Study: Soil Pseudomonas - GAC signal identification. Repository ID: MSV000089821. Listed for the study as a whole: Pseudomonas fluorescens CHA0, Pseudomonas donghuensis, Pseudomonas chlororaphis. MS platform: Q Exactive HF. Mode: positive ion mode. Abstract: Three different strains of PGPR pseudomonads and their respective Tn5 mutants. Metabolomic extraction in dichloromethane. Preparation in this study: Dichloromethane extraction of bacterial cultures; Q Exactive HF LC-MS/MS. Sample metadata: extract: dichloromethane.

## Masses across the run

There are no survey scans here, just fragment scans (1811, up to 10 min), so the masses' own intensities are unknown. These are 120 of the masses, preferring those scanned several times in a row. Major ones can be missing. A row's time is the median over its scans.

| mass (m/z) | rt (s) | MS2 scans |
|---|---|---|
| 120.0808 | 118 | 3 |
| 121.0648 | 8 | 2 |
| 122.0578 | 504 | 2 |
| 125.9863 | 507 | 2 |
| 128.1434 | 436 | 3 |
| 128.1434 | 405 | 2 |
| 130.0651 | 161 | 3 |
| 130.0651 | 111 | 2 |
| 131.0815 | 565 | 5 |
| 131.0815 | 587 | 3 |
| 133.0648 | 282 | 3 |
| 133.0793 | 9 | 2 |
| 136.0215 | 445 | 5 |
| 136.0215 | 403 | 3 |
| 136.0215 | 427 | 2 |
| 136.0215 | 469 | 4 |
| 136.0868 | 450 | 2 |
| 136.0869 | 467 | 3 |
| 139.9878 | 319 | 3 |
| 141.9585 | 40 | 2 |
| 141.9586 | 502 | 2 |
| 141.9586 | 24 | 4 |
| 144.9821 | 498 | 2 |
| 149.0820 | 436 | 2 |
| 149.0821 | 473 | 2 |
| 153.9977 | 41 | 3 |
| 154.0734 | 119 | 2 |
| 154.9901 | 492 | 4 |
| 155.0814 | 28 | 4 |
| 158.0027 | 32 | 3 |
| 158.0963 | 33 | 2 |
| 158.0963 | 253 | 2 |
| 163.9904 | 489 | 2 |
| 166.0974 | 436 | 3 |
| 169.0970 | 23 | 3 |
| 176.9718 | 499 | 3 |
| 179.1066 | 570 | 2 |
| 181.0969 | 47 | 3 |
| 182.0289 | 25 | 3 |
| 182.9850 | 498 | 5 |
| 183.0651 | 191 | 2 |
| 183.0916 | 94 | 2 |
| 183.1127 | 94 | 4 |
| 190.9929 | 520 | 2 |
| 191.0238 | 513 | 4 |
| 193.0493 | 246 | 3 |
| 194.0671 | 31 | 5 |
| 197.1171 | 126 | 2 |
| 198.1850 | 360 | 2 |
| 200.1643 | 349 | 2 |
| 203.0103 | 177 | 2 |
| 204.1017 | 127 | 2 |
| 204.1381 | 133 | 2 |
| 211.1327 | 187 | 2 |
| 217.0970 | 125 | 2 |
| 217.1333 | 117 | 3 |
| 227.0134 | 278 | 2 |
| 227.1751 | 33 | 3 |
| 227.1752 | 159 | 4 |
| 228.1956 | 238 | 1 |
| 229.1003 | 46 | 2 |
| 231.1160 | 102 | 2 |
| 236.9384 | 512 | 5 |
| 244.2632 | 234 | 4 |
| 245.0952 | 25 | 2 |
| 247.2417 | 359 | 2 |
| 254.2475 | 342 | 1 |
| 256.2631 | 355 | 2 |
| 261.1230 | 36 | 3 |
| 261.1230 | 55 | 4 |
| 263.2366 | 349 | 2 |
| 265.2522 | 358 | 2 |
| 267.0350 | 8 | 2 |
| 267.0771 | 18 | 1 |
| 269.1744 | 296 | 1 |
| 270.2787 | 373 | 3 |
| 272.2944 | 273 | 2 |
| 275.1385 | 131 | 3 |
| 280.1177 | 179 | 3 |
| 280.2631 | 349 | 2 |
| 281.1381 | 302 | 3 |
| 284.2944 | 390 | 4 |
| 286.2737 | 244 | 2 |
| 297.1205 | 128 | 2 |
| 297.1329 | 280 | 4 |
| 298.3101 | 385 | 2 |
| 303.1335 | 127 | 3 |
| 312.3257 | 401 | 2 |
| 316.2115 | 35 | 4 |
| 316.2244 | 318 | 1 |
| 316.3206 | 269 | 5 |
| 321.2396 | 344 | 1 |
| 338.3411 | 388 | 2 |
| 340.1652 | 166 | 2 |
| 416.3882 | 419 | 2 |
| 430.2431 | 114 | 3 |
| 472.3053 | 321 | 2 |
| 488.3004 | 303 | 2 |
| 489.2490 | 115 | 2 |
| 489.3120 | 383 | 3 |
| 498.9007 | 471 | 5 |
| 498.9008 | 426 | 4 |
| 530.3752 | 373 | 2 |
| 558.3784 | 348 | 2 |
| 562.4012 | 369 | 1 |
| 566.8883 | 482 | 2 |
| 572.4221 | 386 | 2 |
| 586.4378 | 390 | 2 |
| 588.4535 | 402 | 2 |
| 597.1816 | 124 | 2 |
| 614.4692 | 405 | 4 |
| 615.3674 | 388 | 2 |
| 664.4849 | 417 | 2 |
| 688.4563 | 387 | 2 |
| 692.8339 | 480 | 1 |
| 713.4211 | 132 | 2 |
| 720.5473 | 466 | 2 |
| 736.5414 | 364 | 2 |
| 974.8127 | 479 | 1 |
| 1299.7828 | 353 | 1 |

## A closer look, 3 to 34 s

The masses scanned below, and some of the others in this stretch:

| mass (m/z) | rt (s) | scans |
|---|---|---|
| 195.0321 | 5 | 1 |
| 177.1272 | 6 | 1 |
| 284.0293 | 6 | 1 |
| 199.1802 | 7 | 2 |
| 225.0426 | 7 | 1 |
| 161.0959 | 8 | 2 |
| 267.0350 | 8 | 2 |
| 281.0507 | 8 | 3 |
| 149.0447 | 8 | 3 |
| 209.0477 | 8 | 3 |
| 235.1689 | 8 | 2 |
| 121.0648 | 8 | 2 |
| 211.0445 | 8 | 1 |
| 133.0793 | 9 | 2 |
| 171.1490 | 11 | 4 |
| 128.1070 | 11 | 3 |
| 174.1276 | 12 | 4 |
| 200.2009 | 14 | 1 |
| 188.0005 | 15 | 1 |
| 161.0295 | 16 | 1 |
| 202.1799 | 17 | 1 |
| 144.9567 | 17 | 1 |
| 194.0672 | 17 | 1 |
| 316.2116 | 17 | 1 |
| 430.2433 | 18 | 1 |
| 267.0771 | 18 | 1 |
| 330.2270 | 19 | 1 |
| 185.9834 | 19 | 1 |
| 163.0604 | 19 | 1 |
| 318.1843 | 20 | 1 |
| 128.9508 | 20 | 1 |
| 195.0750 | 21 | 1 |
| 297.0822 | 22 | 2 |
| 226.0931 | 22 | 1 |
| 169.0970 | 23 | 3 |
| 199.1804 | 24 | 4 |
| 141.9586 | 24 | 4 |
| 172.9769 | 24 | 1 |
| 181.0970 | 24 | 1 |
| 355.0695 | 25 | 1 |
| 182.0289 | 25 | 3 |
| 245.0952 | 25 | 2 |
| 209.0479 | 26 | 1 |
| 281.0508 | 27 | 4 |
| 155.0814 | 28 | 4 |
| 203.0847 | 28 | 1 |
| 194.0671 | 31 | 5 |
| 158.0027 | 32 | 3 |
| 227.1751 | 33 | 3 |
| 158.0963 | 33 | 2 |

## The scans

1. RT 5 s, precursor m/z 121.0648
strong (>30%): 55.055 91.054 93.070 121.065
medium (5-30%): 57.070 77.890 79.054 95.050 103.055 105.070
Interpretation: The ion is C8H9O+. Estimated probability 1.00. Likely class: Benzene and substituted derivatives.
Peaks: 55.055: C4H7+ loss of C4H2O; 79.054: C6H7+ loss of C2H2O; 91.054: C7H7+ loss of CH2O; 93.070: C7H9+ loss of CO; 95.050: C6H7O+ loss of C2H2; 103.055: C8H7+ loss of H2O; 121.065: C8H9O+ precursor

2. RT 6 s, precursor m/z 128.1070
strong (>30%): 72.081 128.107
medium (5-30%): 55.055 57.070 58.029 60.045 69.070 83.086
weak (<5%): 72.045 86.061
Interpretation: The ion is C7H14NO+. Estimated probability 0.97.
Peaks: 55.055: C4H7+ loss of C3H7NO; 57.070: C4H9+ loss of C3H5NO; 58.029: C2H4NO+ loss of C5H10; 60.045: C2H6NO+ loss of C5H8; 69.070: C5H9+ loss of C2H5NO; 72.045: C3H6NO+ loss of C4H8; 72.081: C4H10N+ loss of C3H4O; 83.086: C6H11+ loss of CH3NO; 86.061: C4H8NO+ loss of C3H6; 128.107: C7H14NO+ precursor

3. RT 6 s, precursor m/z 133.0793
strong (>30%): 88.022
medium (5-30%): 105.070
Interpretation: C5H13N2S+; most likely C5H12N2S as [M+H]+. No structure assigned. Estimated probability 0.98.
Possible structures for C5H12N2S [M+H]+ (probability): Tetramethylthiourea, CN(C)C(=S)N(C)C, p=39%; N,N'-Diethylthiourea, CCNC(=S)NCC, p=18%; 3-ethyl-1,1-dimethylthiourea, CCNC(=S)N(C)C, p=6%; other, p=37%
Peaks: 88.022: C3H6NS+ loss of C2H7N

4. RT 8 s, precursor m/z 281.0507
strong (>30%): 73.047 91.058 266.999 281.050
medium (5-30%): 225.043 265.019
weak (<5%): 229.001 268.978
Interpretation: Reads as siloxane background ion. Estimated probability 0.95.

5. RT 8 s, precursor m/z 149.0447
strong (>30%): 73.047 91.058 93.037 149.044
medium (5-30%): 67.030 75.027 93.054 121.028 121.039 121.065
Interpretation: Low-mass fragments fit 93.054 C3H9O3+.

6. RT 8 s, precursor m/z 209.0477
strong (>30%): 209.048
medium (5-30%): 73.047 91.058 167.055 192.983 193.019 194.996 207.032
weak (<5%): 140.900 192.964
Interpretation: Reads as siloxane background ion. Estimated probability 0.95.

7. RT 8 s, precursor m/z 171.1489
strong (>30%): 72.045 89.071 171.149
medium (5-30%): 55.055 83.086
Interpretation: C9H19N2O+; most likely C9H18N2O as [M+H]+. No structure assigned. Estimated probability 0.91.
Possible structures for C9H18N2O [M+H]+ (probability): 3-Cyclohexyl-1,1-dimethylurea, CN(C)C(=O)NC1CCCCC1, p=28%; other, p=72%
Peaks: 55.055: C4H7+; 72.045: C3H6NO+ loss of C6H13N; 83.086: C6H11+ loss of C3H8N2O; 89.071: C3H9N2O+ loss of C6H10; 171.149: C9H19N2O+ precursor

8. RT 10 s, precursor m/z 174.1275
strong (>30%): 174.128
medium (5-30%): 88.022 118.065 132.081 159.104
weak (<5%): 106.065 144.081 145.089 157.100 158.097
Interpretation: Likely 2,2,4-Trimethyl-1,2-dihydroquinoline, CC1=CC(C)(C)Nc2ccccc21 (C12H15N, [M+H]+). Estimated probability 0.82.
Possible structures for C12H15N [M+H]+ (probability): 2,2,4-Trimethyl-1,2-dihydroquinoline, CC1=CC(C)(C)Nc2ccccc21, p=82%; other, p=18%
Peaks: 106.065: C7H8N+ loss of C5H8; 118.065: C8H8N+ loss of C4H8; 132.081: C9H10N+ loss of C3H6; 144.081: C10H10N+ loss of C2H6; 145.089: C10H11N+•; 157.100: C12H13+ loss of NH3; 158.097: C11H12N+ loss of CH4; 159.104: C11H13N+•; 174.128: C12H16N+ precursor

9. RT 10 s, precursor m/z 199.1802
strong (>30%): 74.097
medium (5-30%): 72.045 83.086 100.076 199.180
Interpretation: C11H23N2O+; most likely C11H22N2O as [M+H]+. No structure assigned. Estimated probability 0.96. Likely class: Organic carbonic acids and derivatives.
Possible structures for C11H22N2O [M+H]+ (probability): 3-cyclohexyl-1,1-diethylurea, CCN(CC)C(=O)NC1CCCCC1, p=20%; other, p=80%
Peaks: 72.045: C3H6NO+; 74.097: C4H12N+; 83.086: C6H11+; 100.076: C5H10NO+ loss of C6H13N; 199.180: C11H23N2O+ precursor

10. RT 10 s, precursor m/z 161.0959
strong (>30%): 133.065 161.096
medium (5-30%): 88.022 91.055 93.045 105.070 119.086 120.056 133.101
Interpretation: The ion is C11H13O+. Estimated probability 1.00.
Possible structures for C11H14O2 [M+H-H2O]+ (probability): 3-(4-ethylphenyl)propanoic Acid, CCc1ccc(CCC(=O)O)cc1, p=12%; Ethyl 3-phenylpropionate, CCOC(=O)CCc1ccccc1, p=6%; other, p=82%
Peaks: 91.055: C7H7+ loss of C4H6O; 105.070: C8H9+ loss of C3H4O; 119.086: C9H11+ loss of C2H2O; 133.065: C9H9O+ loss of C2H4; 133.101: C10H13+ loss of CO; 161.096: C11H13O+ precursor

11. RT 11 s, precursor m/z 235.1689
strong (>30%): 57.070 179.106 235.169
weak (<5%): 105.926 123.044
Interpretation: Likely 3,5-Ditert-butyl-4-hydroxybenzaldehyde, CC(C)(C)c1cc(C=O)cc(C(C)(C)C)c1O (C15H22O2, [M+H]+). Estimated probability 0.75.
Possible structures for C15H22O2 [M+H]+ (probability): 3,5-Ditert-butyl-4-hydroxybenzaldehyde, CC(C)(C)c1cc(C=O)cc(C(C)(C)C)c1O, p=75%; 3,5-Di-tert-butylsalicylaldehyde, CC(C)(C)c1cc(C=O)c(O)c(C(C)(C)C)c1, p=6%; other, p=19%
Peaks: 57.070: C4H9+ from *C(C)(C)C; 123.044: C7H7O2+; 179.106: C11H15O2+ from *c1cc(C=O)cc(C(C)(C)C)c1O; 235.169: C15H23O2+ precursor

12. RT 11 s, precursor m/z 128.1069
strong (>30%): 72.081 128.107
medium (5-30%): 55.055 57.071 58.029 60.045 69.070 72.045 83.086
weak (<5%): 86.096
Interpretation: The ion is C7H14NO+. Estimated probability 0.97.
Peaks: 55.055: C4H7+ loss of C3H7NO; 57.071: C4H9+ loss of C3H5NO; 58.029: C2H4NO+ loss of C5H10; 60.045: C2H6NO+ loss of C5H8; 69.070: C5H9+ loss of C2H5NO; 72.045: C3H6NO+ loss of C4H8; 72.081: C4H10N+ loss of C3H4O; 83.086: C6H11+ loss of CH3NO; 86.096: C5H12N+ loss of C2H2O; 128.107: C7H14NO+ precursor

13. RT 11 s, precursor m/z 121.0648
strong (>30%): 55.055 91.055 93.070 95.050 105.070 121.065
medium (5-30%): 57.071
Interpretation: The ion is C8H9O+. Estimated probability 1.00.
Peaks: 55.055: C4H7+ loss of C4H2O; 91.055: C7H7+ loss of CH2O; 93.070: C7H9+ loss of CO; 95.050: C6H7O+ loss of C2H2; 121.065: C8H9O+ precursor

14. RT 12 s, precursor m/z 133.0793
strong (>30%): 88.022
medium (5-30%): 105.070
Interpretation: C5H13N2S+; most likely C5H12N2S as [M+H]+. No structure assigned. Estimated probability 0.98.
Possible structures for C5H12N2S [M+H]+ (probability): Tetramethylthiourea, CN(C)C(=S)N(C)C, p=37%; N,N'-Diethylthiourea, CCNC(=S)NCC, p=20%; 3-ethyl-1,1-dimethylthiourea, CCNC(=S)N(C)C, p=6%; other, p=37%
Peaks: 88.022: C3H6NS+ loss of C2H7N

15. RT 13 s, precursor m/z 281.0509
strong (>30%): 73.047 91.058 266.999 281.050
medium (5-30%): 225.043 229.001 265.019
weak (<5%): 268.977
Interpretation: Reads as siloxane background ion. Estimated probability 0.95.

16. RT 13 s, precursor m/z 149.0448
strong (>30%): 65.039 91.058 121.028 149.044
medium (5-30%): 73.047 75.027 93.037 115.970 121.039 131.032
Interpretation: Low-mass fragments fit 121.039 C6H5N2O+.

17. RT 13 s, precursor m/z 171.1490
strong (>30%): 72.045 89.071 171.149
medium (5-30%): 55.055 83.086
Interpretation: C9H19N2O+; most likely C9H18N2O as [M+H]+. No structure assigned. Estimated probability 0.90.
Possible structures for C9H18N2O [M+H]+ (probability): 3-Cyclohexyl-1,1-dimethylurea, CN(C)C(=O)NC1CCCCC1, p=28%; other, p=72%
Peaks: 55.055: C4H7+; 72.045: C3H6NO+ loss of C6H13N; 83.086: C6H11+ loss of C3H8N2O; 89.071: C3H9N2O+ loss of C6H10; 171.149: C9H19N2O+ precursor

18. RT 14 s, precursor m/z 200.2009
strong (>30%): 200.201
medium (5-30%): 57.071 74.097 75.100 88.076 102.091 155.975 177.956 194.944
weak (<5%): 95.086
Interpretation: C12H26NO+; most likely C12H25NO as [M+H]+. No structure assigned. Estimated probability 0.96.
Possible structures for C12H25NO [M+H]+ (probability): Dodecanamide, CCCCCCCCCCCC(N)=O, p=47%; other, p=53%
Peaks: 57.071: C4H9+; 74.097: C4H12N+; 88.076: C4H10NO+; 95.086: C7H11+; 102.091: C5H12NO+ loss of C7H14; 200.201: C12H26NO+ precursor

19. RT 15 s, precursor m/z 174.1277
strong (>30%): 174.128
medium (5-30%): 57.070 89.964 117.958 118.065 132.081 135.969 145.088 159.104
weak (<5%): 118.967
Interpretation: C12H16N+; most likely C12H15N as [M+H]+. No structure assigned. Estimated probability 0.83.
Possible structures for C12H15N [M+H]+ (probability): 2,2,4-Trimethyl-1,2-dihydroquinoline, CC1=CC(C)(C)Nc2ccccc21, p=36%; 3-tert-butyl-1H-indole, CC(C)(C)c1c[nH]c2ccccc12, p=6%; 2-tert-butyl-3H-indole, CC(C)(C)C1=Nc2ccccc2C1, p=4%; other, p=54%
Peaks: 57.070: C4H9+; 118.065: C8H8N+ loss of C4H8; 132.081: C9H10N+ loss of C3H6; 145.088: C10H11N+•; 159.104: C11H13N+•; 174.128: C12H16N+ precursor

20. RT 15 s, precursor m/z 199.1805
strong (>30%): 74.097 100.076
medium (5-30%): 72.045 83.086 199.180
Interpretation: C11H23N2O+; most likely C11H22N2O as [M+H]+. No structure assigned. Estimated probability 0.96. Likely class: Organic carbonic acids and derivatives.
Possible structures for C11H22N2O [M+H]+ (probability): 3-cyclohexyl-1,1-diethylurea, CCN(CC)C(=O)NC1CCCCC1, p=20%; other, p=80%
Peaks: 72.045: C3H6NO+; 74.097: C4H12N+; 83.086: C6H11+; 100.076: C5H10NO+ loss of C6H13N; 199.180: C11H23N2O+ precursor

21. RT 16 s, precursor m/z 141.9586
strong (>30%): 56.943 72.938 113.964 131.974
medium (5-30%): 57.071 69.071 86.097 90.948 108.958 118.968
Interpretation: Reads as inorganic or metal-containing ion. Estimated probability 0.80.

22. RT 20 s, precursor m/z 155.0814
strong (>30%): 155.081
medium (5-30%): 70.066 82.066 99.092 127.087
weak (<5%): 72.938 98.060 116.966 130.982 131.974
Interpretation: Likely Cyclo-prolylglycine, O=C1NCC(=O)N2CCCC12 or a close isomer (C7H10N2O2, [M+H]+). Estimated probability 0.78. Likely class: Carboxylic acids and derivatives.
Peaks: 70.066: C4H8N+ loss of C3H3NO2; 82.066: C5H8N+ loss of C2H3NO2; 98.060: C5H8NO+ loss of C2H3NO; 99.092: C5H11N2+ loss of C2O2; 127.087: C6H11N2O+ loss of CO; 155.081: C7H11N2O2+ precursor

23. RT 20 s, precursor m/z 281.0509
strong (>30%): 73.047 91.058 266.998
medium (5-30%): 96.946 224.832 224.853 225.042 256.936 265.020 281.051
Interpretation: Reads as siloxane background ion. Estimated probability 0.95.

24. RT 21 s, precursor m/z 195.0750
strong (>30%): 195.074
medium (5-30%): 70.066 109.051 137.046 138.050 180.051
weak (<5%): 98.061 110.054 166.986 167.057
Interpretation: Low-mass fragments fit 167.057 C6H7N4O2+, 137.046 C5H5N4O+, 98.061 C5H8NO+.

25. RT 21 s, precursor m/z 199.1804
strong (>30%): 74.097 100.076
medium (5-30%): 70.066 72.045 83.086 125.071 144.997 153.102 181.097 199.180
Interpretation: C11H23N2O+; most likely C11H22N2O as [M+H]+. No structure assigned. Estimated probability 0.93. Likely class: Organic carbonic acids and derivatives.
Possible structures for C11H22N2O [M+H]+ (probability): 3-cyclohexyl-1,1-diethylurea, CCN(CC)C(=O)NC1CCCCC1, p=20%; other, p=80%
Peaks: 70.066: C4H8N+; 72.045: C3H6NO+; 74.097: C4H12N+; 83.086: C6H11+; 100.076: C5H10NO+ loss of C6H13N; 199.180: C11H23N2O+ precursor

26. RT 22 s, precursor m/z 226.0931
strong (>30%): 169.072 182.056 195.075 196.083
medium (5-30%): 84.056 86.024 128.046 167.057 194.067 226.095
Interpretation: C8H12N5O3+; most likely C8H11N5O3 as [M+H]+. No structure assigned. Estimated probability 0.89.
Peaks: 84.056: C3H6N3+; 86.024: C3H4NO2+; 128.046: C4H6N3O2+ loss of C4H6N2O; 167.057: C6H7N4O2+ loss of C2H5NO; 169.072: C6H9N4O2+ loss of C2H3NO; 182.056: C7H8N3O3+ loss of CH4N2; 194.067: C7H8N5O2+ loss of CH4O; 195.075: C7H9N5O2+•; 196.083: C7H10N5O2+ loss of CH2O; 226.095: C8H12N5O3+ precursor

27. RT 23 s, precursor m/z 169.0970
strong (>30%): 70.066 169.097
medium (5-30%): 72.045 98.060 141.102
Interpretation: Likely Cyclo(-Ala-Pro), CC1N=C(O)C2CCCN2C1=O (C8H12N2O2, [M+H]+). Estimated probability 0.71. Likely class: Carboxylic acids and derivatives.
Possible structures for C8H12N2O2 [M+H]+ (probability): Cyclo(-Ala-Pro), CC1N=C(O)C2CCCN2C1=O, p=71%; other, p=29%
Peaks: 70.066: C4H8N+ pyrrolinium (proline/pyrrolidine immonium); 72.045: C3H6NO+ loss of C5H7NO; 98.060: C5H8NO+ loss of C3H5NO; 141.102: C7H13N2O+ loss of CO; 169.097: C8H13N2O2+ precursor

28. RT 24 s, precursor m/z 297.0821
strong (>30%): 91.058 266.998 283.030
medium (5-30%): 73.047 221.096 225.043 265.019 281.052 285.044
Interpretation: Probably not a sample metabolite as such: iron adduct ion, FeC10H25O4S+. Estimated probability 0.68.

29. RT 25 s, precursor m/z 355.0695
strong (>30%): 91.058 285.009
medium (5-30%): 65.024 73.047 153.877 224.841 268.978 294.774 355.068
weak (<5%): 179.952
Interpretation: Reads as siloxane background ion. Estimated probability 0.95.

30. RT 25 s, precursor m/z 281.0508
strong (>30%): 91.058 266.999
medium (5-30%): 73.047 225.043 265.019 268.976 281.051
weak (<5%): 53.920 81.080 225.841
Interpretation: Reads as siloxane background ion. Estimated probability 0.95.

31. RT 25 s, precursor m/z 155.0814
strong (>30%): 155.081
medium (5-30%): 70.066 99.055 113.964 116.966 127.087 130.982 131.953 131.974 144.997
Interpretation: C7H11N2O2+; most likely C7H10N2O2 as [M+H]+. No structure assigned.

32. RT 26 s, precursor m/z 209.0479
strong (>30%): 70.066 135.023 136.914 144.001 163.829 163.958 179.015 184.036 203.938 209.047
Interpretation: Reads as inorganic or metal-containing ion. This scan alone may not settle the call. Estimated probability 0.78.

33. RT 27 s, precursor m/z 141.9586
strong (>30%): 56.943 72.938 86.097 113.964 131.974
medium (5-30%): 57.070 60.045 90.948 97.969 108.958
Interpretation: Reads as inorganic or metal-containing ion. Estimated probability 0.80.

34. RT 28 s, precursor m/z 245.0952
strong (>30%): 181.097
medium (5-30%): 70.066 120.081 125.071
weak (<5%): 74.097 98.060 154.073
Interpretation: C10H17N2O3S+; most likely C10H16N2O3S as [M+H]+. No structure assigned. Estimated probability 1.00. Likely class: Carboxylic acids and derivatives.
Possible structures for C10H16N2O3S [M+H]+ (probability): Cyclo(L-Pro-OMet), C[S+]([O-])CCC1NC(=O)C2CCCN2C1=O, p=45%; other, p=55%
Peaks: 70.066: C4H8N+; 74.097: C4H12N+; 98.060: C5H8NO+; 120.081: C8H10N+; 125.071: C6H9N2O+; 181.097: C9H13N2O2+ loss of CH4OS

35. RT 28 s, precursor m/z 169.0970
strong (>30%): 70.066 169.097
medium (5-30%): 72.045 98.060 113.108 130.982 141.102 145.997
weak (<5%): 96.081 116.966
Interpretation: Likely Cyclo(-Ala-Pro), CC1N=C(O)C2CCCN2C1=O (C8H12N2O2, [M+H]+). Estimated probability 0.70. Likely class: Carboxylic acids and derivatives.
Possible structures for C8H12N2O2 [M+H]+ (probability): Cyclo(-Ala-Pro), CC1N=C(O)C2CCCN2C1=O, p=70%; other, p=30%
Peaks: 70.066: C4H8N+ pyrrolinium (proline/pyrrolidine immonium); 72.045: C3H6NO+ loss of C5H7NO; 96.081: C6H10N+ loss of C2H3NO2; 98.060: C5H8NO+ loss of C3H5NO; 113.108: C6H13N2+ loss of C2O2; 141.102: C7H13N2O+ loss of CO; 169.097: C8H13N2O2+ precursor

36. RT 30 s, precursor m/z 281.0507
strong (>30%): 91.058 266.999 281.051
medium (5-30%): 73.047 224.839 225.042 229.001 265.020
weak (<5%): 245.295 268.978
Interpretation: Reads as siloxane background ion. Estimated probability 0.95.

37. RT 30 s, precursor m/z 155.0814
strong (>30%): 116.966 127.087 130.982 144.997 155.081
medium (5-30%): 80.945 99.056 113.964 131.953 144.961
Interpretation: C7H11N2O2+; most likely C7H10N2O2 as [M+H]+. No structure assigned. Much of the strong signal is not assigned to this ion.

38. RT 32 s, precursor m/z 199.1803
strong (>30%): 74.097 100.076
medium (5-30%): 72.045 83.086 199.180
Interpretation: C11H23N2O+; most likely C11H22N2O as [M+H]+. No structure assigned. Estimated probability 0.96. Likely class: Organic carbonic acids and derivatives.
Possible structures for C11H22N2O [M+H]+ (probability): 3-cyclohexyl-1,1-diethylurea, CCN(CC)C(=O)NC1CCCCC1, p=20%; other, p=80%
Peaks: 72.045: C3H6NO+; 74.097: C4H12N+; 83.086: C6H11+; 100.076: C5H10NO+ loss of C6H13N; 199.180: C11H23N2O+ precursor

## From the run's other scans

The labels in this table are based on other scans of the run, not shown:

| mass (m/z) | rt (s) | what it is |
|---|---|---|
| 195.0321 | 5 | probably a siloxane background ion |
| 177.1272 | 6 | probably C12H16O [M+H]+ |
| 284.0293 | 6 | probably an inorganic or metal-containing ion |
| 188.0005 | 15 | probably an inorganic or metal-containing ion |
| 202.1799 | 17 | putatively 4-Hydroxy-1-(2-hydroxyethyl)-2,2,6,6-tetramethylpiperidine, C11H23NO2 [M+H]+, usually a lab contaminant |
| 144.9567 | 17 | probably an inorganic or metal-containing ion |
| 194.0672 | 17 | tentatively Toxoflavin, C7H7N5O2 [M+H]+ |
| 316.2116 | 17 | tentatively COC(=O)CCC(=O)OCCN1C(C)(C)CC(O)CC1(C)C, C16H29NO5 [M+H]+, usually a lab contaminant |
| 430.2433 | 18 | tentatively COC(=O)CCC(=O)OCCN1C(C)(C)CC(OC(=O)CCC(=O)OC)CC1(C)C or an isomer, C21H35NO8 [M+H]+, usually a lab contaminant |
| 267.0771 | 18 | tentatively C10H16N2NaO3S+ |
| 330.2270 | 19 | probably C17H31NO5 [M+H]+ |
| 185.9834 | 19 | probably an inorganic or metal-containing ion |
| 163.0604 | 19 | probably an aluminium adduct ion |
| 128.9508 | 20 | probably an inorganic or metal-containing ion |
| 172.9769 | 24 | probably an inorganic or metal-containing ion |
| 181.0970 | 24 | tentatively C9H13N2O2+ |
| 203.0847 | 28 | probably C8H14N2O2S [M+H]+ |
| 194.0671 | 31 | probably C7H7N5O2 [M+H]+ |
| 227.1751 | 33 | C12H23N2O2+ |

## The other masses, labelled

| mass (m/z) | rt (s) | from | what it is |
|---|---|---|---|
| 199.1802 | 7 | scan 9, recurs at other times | probably C11H22N2O [M+H]+ (perhaps background, or a peak's tail) |
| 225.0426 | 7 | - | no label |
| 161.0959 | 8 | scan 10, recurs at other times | C11H13O+ (perhaps background, or a peak's tail) |
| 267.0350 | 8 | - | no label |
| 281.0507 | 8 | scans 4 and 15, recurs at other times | probably a siloxane background ion (perhaps background, or a peak's tail) |
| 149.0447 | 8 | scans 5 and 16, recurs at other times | no label (perhaps background, or a peak's tail) |
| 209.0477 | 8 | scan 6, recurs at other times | probably a siloxane background ion (perhaps background, or a peak's tail) |
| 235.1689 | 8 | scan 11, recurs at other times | likely 3,5-Ditert-butyl-4-hydroxybenzaldehyde, C15H22O2 [M+H]+, usually a lab contaminant (perhaps background, or a peak's tail) |
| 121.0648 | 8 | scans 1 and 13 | C8H9O+ |
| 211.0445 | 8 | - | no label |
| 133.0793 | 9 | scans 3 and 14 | probably C5H12N2S [M+H]+ |
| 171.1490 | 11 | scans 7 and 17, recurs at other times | probably C9H18N2O [M+H]+ (perhaps background, or a peak's tail) |
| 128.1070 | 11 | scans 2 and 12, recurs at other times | C7H14NO+ (perhaps background, or a peak's tail) |
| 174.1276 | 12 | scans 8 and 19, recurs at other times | likely 2,2,4-Trimethyl-1,2-dihydroquinoline, C12H15N [M+H]+, usually a lab contaminant (perhaps background, or a peak's tail) |
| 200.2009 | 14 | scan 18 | probably C12H25NO [M+H]+ |
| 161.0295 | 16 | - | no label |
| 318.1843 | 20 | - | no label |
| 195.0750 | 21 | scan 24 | no label |
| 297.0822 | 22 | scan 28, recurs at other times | probably an iron adduct ion (perhaps background, or a peak's tail) |
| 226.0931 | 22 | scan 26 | probably C8H11N5O3 [M+H]+ |
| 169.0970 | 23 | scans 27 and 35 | likely Cyclo(-Ala-Pro), C8H12N2O2 [M+H]+ |
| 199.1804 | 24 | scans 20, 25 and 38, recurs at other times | probably C11H22N2O [M+H]+ (perhaps background, or a peak's tail) |
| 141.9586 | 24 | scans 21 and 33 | probably an inorganic or metal-containing ion |
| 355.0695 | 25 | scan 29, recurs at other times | probably a siloxane background ion (perhaps background, or a peak's tail) |
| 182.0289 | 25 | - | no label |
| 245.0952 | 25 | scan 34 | probably C10H16N2O3S [M+H]+ |
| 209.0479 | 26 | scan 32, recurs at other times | probably an inorganic or metal-containing ion (perhaps background, or a peak's tail) |
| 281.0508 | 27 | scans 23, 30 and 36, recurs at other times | probably a siloxane background ion (perhaps background, or a peak's tail) |
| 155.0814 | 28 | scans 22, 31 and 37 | likely Cyclo-prolylglycine or an isomer, C7H10N2O2 [M+H]+ |
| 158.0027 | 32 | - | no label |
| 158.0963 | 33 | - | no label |